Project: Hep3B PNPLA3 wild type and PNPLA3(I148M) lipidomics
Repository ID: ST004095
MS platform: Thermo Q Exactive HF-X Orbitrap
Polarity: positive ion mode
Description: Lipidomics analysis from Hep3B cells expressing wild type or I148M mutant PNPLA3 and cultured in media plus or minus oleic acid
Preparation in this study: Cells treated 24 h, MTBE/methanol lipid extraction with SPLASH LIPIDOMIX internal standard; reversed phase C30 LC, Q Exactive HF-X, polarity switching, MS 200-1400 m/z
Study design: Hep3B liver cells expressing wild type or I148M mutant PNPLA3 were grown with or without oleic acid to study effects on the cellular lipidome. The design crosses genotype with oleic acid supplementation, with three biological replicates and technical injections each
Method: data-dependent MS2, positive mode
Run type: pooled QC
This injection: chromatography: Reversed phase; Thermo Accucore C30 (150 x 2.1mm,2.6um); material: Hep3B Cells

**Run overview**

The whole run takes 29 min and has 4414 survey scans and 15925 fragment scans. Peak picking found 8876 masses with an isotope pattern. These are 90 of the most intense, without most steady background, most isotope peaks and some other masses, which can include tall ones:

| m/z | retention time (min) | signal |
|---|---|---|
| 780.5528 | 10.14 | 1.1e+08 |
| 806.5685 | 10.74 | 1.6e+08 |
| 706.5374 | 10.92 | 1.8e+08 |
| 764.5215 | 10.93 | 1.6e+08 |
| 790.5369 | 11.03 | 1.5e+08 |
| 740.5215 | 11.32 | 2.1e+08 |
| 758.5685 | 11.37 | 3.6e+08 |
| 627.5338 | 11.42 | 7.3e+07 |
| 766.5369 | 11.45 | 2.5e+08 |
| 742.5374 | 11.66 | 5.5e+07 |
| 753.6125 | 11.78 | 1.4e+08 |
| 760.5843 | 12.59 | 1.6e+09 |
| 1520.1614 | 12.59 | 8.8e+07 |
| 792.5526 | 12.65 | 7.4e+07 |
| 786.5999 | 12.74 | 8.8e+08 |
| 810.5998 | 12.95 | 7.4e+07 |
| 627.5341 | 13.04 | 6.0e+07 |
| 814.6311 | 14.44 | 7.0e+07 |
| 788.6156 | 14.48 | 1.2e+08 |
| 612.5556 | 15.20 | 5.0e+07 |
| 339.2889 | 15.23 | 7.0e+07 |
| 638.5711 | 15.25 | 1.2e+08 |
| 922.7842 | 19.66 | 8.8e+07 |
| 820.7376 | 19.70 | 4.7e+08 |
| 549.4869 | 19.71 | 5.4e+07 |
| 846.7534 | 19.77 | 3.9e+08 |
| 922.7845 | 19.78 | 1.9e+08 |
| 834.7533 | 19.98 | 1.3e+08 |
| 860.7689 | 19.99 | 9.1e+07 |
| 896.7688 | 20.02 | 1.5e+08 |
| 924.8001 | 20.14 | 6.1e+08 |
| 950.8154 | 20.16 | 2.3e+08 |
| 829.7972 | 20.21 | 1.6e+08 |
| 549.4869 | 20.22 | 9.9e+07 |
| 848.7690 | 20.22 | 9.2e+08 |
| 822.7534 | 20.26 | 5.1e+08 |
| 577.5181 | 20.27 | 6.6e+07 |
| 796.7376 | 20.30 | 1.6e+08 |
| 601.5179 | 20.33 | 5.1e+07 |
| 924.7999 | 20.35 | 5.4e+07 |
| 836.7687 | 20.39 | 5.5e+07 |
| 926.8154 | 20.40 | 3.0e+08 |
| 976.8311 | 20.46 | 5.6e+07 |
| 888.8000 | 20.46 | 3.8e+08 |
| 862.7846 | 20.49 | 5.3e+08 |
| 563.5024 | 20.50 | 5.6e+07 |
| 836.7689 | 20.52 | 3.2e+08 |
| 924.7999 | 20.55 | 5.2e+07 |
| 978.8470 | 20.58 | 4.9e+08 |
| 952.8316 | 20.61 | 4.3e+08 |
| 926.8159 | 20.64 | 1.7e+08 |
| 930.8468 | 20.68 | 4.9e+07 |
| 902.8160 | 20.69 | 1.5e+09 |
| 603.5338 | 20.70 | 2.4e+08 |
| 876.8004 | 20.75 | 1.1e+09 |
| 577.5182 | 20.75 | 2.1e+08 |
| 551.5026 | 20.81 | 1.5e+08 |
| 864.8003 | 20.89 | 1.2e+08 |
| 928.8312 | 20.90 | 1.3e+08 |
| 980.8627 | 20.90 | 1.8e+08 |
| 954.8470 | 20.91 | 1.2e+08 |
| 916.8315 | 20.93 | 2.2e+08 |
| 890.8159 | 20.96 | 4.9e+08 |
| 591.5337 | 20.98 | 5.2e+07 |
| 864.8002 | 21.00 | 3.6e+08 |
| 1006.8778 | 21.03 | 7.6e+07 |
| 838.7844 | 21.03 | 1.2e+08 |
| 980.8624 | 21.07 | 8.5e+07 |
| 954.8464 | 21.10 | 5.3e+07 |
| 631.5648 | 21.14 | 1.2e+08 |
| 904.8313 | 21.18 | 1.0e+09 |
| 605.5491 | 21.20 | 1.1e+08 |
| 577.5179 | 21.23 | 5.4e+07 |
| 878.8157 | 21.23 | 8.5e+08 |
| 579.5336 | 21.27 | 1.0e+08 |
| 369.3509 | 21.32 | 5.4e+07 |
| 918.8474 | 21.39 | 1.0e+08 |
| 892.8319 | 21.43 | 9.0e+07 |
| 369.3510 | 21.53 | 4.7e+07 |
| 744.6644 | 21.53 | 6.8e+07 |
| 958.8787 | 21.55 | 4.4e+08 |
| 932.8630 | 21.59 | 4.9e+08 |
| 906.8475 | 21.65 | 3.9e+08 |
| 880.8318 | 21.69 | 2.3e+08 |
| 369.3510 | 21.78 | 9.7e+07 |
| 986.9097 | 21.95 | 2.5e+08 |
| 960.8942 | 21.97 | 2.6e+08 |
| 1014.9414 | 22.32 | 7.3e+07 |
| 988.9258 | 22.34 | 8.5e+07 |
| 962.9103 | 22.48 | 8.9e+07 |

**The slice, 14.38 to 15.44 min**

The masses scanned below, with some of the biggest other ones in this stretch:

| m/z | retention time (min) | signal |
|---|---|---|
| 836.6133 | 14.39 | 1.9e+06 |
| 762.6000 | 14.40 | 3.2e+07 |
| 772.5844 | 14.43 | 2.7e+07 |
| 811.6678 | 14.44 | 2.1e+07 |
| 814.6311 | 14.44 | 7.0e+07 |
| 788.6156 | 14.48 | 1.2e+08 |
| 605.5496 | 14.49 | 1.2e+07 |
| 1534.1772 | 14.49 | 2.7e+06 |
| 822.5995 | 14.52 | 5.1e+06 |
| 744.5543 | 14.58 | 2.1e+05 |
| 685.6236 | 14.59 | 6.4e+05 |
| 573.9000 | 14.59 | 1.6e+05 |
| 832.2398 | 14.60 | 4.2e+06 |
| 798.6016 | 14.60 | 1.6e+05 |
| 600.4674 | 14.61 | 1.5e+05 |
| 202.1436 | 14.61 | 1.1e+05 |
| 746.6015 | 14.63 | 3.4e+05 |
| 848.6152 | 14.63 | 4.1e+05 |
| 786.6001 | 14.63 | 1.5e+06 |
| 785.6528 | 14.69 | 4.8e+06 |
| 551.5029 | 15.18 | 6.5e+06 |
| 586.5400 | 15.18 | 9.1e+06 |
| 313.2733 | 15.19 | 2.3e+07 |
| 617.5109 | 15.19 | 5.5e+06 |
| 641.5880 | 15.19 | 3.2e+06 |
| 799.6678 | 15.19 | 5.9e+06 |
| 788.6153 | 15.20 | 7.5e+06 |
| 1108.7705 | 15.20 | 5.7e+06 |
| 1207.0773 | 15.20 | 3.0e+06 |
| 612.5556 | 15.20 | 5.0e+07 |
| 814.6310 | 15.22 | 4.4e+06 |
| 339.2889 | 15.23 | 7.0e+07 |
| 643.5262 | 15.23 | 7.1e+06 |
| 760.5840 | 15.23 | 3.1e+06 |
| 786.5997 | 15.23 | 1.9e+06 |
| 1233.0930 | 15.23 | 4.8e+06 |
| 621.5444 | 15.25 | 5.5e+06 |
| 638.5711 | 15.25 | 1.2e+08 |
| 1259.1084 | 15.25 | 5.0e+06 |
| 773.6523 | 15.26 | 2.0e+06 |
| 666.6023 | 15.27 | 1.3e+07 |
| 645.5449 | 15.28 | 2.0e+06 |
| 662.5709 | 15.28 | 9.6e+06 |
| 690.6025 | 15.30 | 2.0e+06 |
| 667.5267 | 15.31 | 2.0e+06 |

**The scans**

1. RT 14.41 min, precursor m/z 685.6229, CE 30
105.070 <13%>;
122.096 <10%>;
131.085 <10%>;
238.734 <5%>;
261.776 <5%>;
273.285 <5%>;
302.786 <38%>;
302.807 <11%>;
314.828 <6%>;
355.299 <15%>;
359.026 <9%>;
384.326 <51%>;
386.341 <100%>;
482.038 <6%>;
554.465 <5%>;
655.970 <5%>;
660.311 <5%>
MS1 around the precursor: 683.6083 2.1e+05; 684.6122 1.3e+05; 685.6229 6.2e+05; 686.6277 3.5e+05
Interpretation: No annotation.

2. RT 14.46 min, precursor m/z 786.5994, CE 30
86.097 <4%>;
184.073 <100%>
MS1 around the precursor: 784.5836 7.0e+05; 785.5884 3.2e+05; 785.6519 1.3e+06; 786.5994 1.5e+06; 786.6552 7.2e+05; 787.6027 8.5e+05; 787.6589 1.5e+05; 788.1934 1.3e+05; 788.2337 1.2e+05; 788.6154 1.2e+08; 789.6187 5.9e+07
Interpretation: phosphatidylcholine; PC 36:2; C44H84NO8P; [M+H]+.
Assigned peaks:
  86.097 = C5H12N+
  184.073 = C5H15NO4P+

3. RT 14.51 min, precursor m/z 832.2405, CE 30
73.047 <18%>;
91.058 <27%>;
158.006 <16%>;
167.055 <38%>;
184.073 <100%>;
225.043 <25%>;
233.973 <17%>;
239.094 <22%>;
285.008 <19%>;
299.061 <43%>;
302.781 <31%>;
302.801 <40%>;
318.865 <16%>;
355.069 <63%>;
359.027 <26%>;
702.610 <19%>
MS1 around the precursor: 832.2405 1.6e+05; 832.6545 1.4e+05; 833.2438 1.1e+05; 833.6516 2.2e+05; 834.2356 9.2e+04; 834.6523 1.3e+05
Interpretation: Likely siloxane background ion. Estimated probability 0.95.

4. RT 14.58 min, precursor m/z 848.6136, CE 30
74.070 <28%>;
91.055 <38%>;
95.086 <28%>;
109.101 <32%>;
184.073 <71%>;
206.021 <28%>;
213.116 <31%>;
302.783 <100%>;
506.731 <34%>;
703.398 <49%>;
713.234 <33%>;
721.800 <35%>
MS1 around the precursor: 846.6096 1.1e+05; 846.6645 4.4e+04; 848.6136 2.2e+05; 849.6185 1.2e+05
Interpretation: The ion is best explained as C49H87NO8P+.
Assigned peaks:
  91.055 = C7H7+
  95.086 = C7H11+
  109.101 = C8H13+
  184.073 = C5H15NO4P+
  206.021 = C6H9NO5P+
  213.116 = C14H15NO+•

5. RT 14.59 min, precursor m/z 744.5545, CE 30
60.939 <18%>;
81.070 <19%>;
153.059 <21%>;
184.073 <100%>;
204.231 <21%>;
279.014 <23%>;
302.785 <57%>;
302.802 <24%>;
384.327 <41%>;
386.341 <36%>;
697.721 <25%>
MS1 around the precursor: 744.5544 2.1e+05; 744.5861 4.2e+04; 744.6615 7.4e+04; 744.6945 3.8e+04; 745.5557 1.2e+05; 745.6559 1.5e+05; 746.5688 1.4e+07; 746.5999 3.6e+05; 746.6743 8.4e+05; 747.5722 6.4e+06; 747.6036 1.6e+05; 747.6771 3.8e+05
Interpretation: Precursor ion composition C41H79NO8P+; no structure assigned.
Assigned peaks:
  81.070 = C6H9+
  184.073 = C5H15NO4P+
  384.327 = C26H42NO+

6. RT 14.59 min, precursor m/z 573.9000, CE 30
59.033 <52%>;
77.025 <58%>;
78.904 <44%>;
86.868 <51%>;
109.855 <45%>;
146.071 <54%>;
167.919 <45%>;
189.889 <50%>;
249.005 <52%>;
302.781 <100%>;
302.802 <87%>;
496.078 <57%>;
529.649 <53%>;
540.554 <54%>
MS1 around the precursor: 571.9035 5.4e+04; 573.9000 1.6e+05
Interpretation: Likely inorganic or metal-containing ion. Estimated probability 0.65.

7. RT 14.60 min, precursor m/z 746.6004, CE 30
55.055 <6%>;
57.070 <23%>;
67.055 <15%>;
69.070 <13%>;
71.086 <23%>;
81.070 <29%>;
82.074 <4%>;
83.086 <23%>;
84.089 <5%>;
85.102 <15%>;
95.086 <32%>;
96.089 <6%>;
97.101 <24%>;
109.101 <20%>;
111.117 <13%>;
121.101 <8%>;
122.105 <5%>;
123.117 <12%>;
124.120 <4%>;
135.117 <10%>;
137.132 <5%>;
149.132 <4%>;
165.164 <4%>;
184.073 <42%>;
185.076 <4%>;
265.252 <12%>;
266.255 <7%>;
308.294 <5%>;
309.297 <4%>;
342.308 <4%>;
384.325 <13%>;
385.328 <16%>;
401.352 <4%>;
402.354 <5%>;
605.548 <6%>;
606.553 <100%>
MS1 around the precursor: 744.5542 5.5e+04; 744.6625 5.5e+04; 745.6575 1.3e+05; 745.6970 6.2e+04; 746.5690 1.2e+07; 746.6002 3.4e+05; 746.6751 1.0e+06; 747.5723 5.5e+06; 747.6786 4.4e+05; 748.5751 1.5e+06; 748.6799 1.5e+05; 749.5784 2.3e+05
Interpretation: No confident match or formula. The spectrum may be mixed.

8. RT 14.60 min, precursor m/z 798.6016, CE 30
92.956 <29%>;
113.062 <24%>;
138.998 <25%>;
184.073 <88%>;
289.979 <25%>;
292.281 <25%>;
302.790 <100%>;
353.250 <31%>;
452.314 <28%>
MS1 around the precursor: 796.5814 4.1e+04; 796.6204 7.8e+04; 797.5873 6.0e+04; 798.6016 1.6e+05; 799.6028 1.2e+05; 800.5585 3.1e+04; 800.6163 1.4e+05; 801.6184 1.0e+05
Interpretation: Level 4: C45H85NO8P+.
Assigned peaks:
  184.073 = C5H15NO4P+
  452.314 = C22H47NO6P+

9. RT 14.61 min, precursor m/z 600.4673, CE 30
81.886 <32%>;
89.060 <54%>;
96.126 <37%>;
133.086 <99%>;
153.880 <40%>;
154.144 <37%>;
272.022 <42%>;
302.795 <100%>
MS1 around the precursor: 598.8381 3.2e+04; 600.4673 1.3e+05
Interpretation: The ion is C30H66NO10+. Some main peaks are unassigned, so the spectrum may be mixed.

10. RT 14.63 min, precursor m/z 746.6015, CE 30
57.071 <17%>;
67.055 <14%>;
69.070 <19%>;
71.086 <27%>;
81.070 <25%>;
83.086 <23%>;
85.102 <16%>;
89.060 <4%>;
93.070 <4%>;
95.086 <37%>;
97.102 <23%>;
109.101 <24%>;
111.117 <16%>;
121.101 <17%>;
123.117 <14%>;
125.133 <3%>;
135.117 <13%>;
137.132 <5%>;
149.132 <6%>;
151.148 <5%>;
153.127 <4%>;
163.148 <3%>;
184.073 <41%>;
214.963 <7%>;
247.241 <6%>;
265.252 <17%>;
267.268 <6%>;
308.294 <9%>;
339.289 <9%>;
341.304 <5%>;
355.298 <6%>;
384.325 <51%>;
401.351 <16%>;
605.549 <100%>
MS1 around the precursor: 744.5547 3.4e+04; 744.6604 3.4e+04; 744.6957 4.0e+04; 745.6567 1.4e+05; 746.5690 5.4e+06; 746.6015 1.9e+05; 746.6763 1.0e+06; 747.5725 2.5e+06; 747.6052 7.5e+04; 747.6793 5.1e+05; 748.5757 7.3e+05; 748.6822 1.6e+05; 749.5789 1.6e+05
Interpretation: Unassigned. The spectrum may be mixed.

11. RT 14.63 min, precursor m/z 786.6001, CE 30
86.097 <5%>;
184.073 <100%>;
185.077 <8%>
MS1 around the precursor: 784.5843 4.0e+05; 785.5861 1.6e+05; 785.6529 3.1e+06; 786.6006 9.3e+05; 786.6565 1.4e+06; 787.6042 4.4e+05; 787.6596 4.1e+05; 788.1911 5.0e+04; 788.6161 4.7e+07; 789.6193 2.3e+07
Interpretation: The ion is C44H85NO8P+. Estimated probability 1.00.
Assigned peaks:
  86.097 = C5H12N+
  184.073 = C5H15NO4P+

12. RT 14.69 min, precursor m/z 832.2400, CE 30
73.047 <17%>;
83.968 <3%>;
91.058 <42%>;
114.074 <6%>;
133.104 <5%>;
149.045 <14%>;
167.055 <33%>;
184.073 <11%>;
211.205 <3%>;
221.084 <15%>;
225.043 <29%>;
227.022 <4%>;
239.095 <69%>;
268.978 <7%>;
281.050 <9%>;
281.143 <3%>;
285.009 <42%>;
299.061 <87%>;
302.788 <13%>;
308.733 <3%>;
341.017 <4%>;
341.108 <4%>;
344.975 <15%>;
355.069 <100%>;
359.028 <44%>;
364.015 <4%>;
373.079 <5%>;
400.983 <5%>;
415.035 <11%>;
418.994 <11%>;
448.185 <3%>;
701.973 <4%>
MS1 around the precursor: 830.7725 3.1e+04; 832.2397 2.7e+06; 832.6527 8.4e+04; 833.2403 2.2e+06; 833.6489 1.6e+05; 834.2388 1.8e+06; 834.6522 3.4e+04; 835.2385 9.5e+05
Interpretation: Likely siloxane background ion. Estimated probability 0.95.

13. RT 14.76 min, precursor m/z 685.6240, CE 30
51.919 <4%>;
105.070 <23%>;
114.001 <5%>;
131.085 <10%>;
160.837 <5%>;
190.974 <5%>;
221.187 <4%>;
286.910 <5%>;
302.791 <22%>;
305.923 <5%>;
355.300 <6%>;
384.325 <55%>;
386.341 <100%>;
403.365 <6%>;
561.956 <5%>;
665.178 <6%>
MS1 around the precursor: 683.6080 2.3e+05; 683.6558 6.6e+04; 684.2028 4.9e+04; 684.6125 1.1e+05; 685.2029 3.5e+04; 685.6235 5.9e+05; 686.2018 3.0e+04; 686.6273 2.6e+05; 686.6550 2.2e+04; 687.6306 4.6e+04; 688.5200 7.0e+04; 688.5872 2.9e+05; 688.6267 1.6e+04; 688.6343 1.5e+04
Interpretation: Candidate ion formulas, none certain: C42H86O4P+, score 0.18.

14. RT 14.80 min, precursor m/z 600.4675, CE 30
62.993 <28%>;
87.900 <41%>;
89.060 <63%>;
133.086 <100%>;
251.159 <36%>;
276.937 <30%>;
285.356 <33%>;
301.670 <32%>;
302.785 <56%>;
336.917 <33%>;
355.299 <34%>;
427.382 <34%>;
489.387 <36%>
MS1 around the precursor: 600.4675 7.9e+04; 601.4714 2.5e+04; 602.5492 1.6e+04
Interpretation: Polidocanol, CCCCCCCCCCCCOCCOCCOCCOCCOCCOCCOCCOCCOCCO or a close isomer (C30H62O10, [M+NH4]+). Some main peaks are unassigned, so the spectrum may be mixed.

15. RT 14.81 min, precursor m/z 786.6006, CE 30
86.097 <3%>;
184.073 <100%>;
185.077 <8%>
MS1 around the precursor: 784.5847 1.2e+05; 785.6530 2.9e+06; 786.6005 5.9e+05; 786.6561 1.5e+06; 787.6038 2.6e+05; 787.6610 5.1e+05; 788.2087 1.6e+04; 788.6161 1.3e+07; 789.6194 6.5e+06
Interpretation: The ion is C44H85NO8P+. Estimated probability 1.00.
Assigned peaks:
  184.073 = C5H15NO4P+

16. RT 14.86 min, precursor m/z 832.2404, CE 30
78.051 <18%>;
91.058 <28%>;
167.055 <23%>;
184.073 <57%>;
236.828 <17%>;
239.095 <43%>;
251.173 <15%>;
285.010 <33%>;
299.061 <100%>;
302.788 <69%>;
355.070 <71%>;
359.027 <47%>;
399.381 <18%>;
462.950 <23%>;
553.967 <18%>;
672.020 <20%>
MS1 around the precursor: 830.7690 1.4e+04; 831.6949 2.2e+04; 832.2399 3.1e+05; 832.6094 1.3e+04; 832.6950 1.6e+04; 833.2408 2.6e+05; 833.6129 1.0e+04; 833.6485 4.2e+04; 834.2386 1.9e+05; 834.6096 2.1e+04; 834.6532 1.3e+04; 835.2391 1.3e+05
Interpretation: Likely siloxane background ion. This scan alone may not settle the call. Estimated probability 0.93.

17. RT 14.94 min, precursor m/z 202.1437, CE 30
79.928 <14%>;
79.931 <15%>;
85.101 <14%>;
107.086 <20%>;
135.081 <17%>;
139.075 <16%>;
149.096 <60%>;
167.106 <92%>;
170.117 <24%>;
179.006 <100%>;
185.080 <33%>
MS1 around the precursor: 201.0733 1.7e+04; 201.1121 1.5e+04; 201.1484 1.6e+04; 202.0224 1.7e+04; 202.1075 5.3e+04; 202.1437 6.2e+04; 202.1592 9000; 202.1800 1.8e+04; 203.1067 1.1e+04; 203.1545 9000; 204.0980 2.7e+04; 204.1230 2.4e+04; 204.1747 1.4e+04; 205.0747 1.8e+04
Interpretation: The ion is C10H20NO3+. Estimated probability 0.98. The spectrum may be mixed.
Assigned peaks:
  85.101 = C6H13+
  107.086 = C8H11+
  135.081 = C9H11O+
  139.075 = C8H11O2+
  149.096 = C10H13O+
  167.106 = C10H15O2+
  170.117 = C9H16NO2+

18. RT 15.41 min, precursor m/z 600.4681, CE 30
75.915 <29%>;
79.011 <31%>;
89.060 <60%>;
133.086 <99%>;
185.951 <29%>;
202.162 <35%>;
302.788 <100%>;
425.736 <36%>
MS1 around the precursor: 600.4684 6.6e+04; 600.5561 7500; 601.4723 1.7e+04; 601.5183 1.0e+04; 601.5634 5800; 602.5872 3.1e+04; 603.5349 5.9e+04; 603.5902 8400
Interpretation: Best ion formula, uncertain: C30H66NO10+. Some main peaks are unassigned, so the spectrum may be mixed.

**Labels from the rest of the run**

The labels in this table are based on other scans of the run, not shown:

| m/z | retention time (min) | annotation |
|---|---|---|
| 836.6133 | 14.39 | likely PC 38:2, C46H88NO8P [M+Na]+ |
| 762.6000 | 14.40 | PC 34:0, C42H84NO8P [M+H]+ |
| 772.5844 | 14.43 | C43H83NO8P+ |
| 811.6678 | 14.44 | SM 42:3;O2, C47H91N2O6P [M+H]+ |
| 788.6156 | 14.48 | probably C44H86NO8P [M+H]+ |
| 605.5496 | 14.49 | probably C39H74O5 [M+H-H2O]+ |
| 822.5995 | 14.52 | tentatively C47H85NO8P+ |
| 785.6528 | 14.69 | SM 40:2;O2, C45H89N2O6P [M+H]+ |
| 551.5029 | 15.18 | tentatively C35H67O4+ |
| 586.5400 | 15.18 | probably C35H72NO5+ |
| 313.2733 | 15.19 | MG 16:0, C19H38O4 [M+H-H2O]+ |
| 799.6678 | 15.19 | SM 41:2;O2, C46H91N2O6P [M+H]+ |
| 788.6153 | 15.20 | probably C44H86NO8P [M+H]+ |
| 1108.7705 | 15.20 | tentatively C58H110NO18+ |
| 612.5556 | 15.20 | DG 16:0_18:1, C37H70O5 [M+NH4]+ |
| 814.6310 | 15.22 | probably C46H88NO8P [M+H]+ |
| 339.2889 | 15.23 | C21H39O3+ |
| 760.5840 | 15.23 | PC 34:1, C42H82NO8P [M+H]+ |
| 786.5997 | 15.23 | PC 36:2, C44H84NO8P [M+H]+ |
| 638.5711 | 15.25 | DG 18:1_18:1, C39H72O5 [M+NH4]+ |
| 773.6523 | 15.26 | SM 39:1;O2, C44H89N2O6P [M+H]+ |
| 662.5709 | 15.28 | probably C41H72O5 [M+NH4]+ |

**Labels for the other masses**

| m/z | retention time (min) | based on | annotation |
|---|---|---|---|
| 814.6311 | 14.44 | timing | probably [M+H]+ of the molecule that gives 836.6133 (likely PC 38:2) |
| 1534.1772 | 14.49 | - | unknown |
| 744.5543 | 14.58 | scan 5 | C41H79NO8P+ |
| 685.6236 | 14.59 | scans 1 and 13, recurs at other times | unknown (perhaps background, or a peak's tail) |
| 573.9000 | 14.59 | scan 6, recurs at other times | probably an inorganic or metal-containing ion (perhaps background, or a peak's tail) |
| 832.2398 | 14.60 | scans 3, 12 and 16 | probably a siloxane background ion |
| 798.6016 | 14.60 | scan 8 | C45H85NO8P+ |
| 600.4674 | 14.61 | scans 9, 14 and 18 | likely Polidocanol or an isomer, C30H62O10 [M+NH4]+ (the spectrum may be mixed), usually a lab contaminant |
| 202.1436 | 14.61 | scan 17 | C10H20NO3+ (the spectrum may be mixed) |
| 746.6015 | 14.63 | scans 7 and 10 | unknown |
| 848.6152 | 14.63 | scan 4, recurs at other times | C49H87NO8P+ (perhaps background, or a peak's tail) |
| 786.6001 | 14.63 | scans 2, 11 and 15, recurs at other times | PC 36:2, C44H84NO8P [M+H]+ (perhaps background, or a peak's tail) |
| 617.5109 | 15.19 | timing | probably [M+Na]+ of the molecule that gives 612.5556 (DG 16:0_18:1) |
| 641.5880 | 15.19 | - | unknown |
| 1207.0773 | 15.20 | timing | probably [2M+NH4]+ of the molecule that gives 612.5556 (DG 16:0_18:1) |
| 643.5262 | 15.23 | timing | probably [M+Na]+ of the molecule that gives 638.5711 (DG 18:1_18:1) |
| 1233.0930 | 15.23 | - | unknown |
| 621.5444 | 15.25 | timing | probably [M+H]+ of the molecule that gives 638.5711 (DG 18:1_18:1) |
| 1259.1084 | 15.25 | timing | probably [2M+NH4]+ of the molecule that gives 638.5711 (DG 18:1_18:1) |
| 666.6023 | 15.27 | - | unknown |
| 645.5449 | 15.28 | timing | probably [M+H]+ of the molecule that gives 662.5709 (C41H72O5) |
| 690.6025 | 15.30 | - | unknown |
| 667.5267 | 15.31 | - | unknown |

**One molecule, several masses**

- At 14.39 min, 2 masses probably come from one molecule, likely PC 38:2 (C46H88NO8P): 836.6133 [M+Na]+ and 814.6311 [M+H]+.
- At 15.20 min, 3 masses probably come from one molecule, DG 16:0_18:1 (C37H70O5): 612.5556 [M+NH4]+, 617.5109 [M+Na]+ and 1207.0773 [2M+NH4]+.
- At 15.25 min, 4 masses probably come from one molecule, DG 18:1_18:1 (C39H72O5): 638.5711 [M+NH4]+, 621.5444 [M+H]+, 643.5262 [M+Na]+ and 1259.1084 [2M+NH4]+.
- At 15.28 min, 2 masses probably come from one molecule, C41H72O5: 662.5709 [M+NH4]+ and 645.5449 [M+H]+.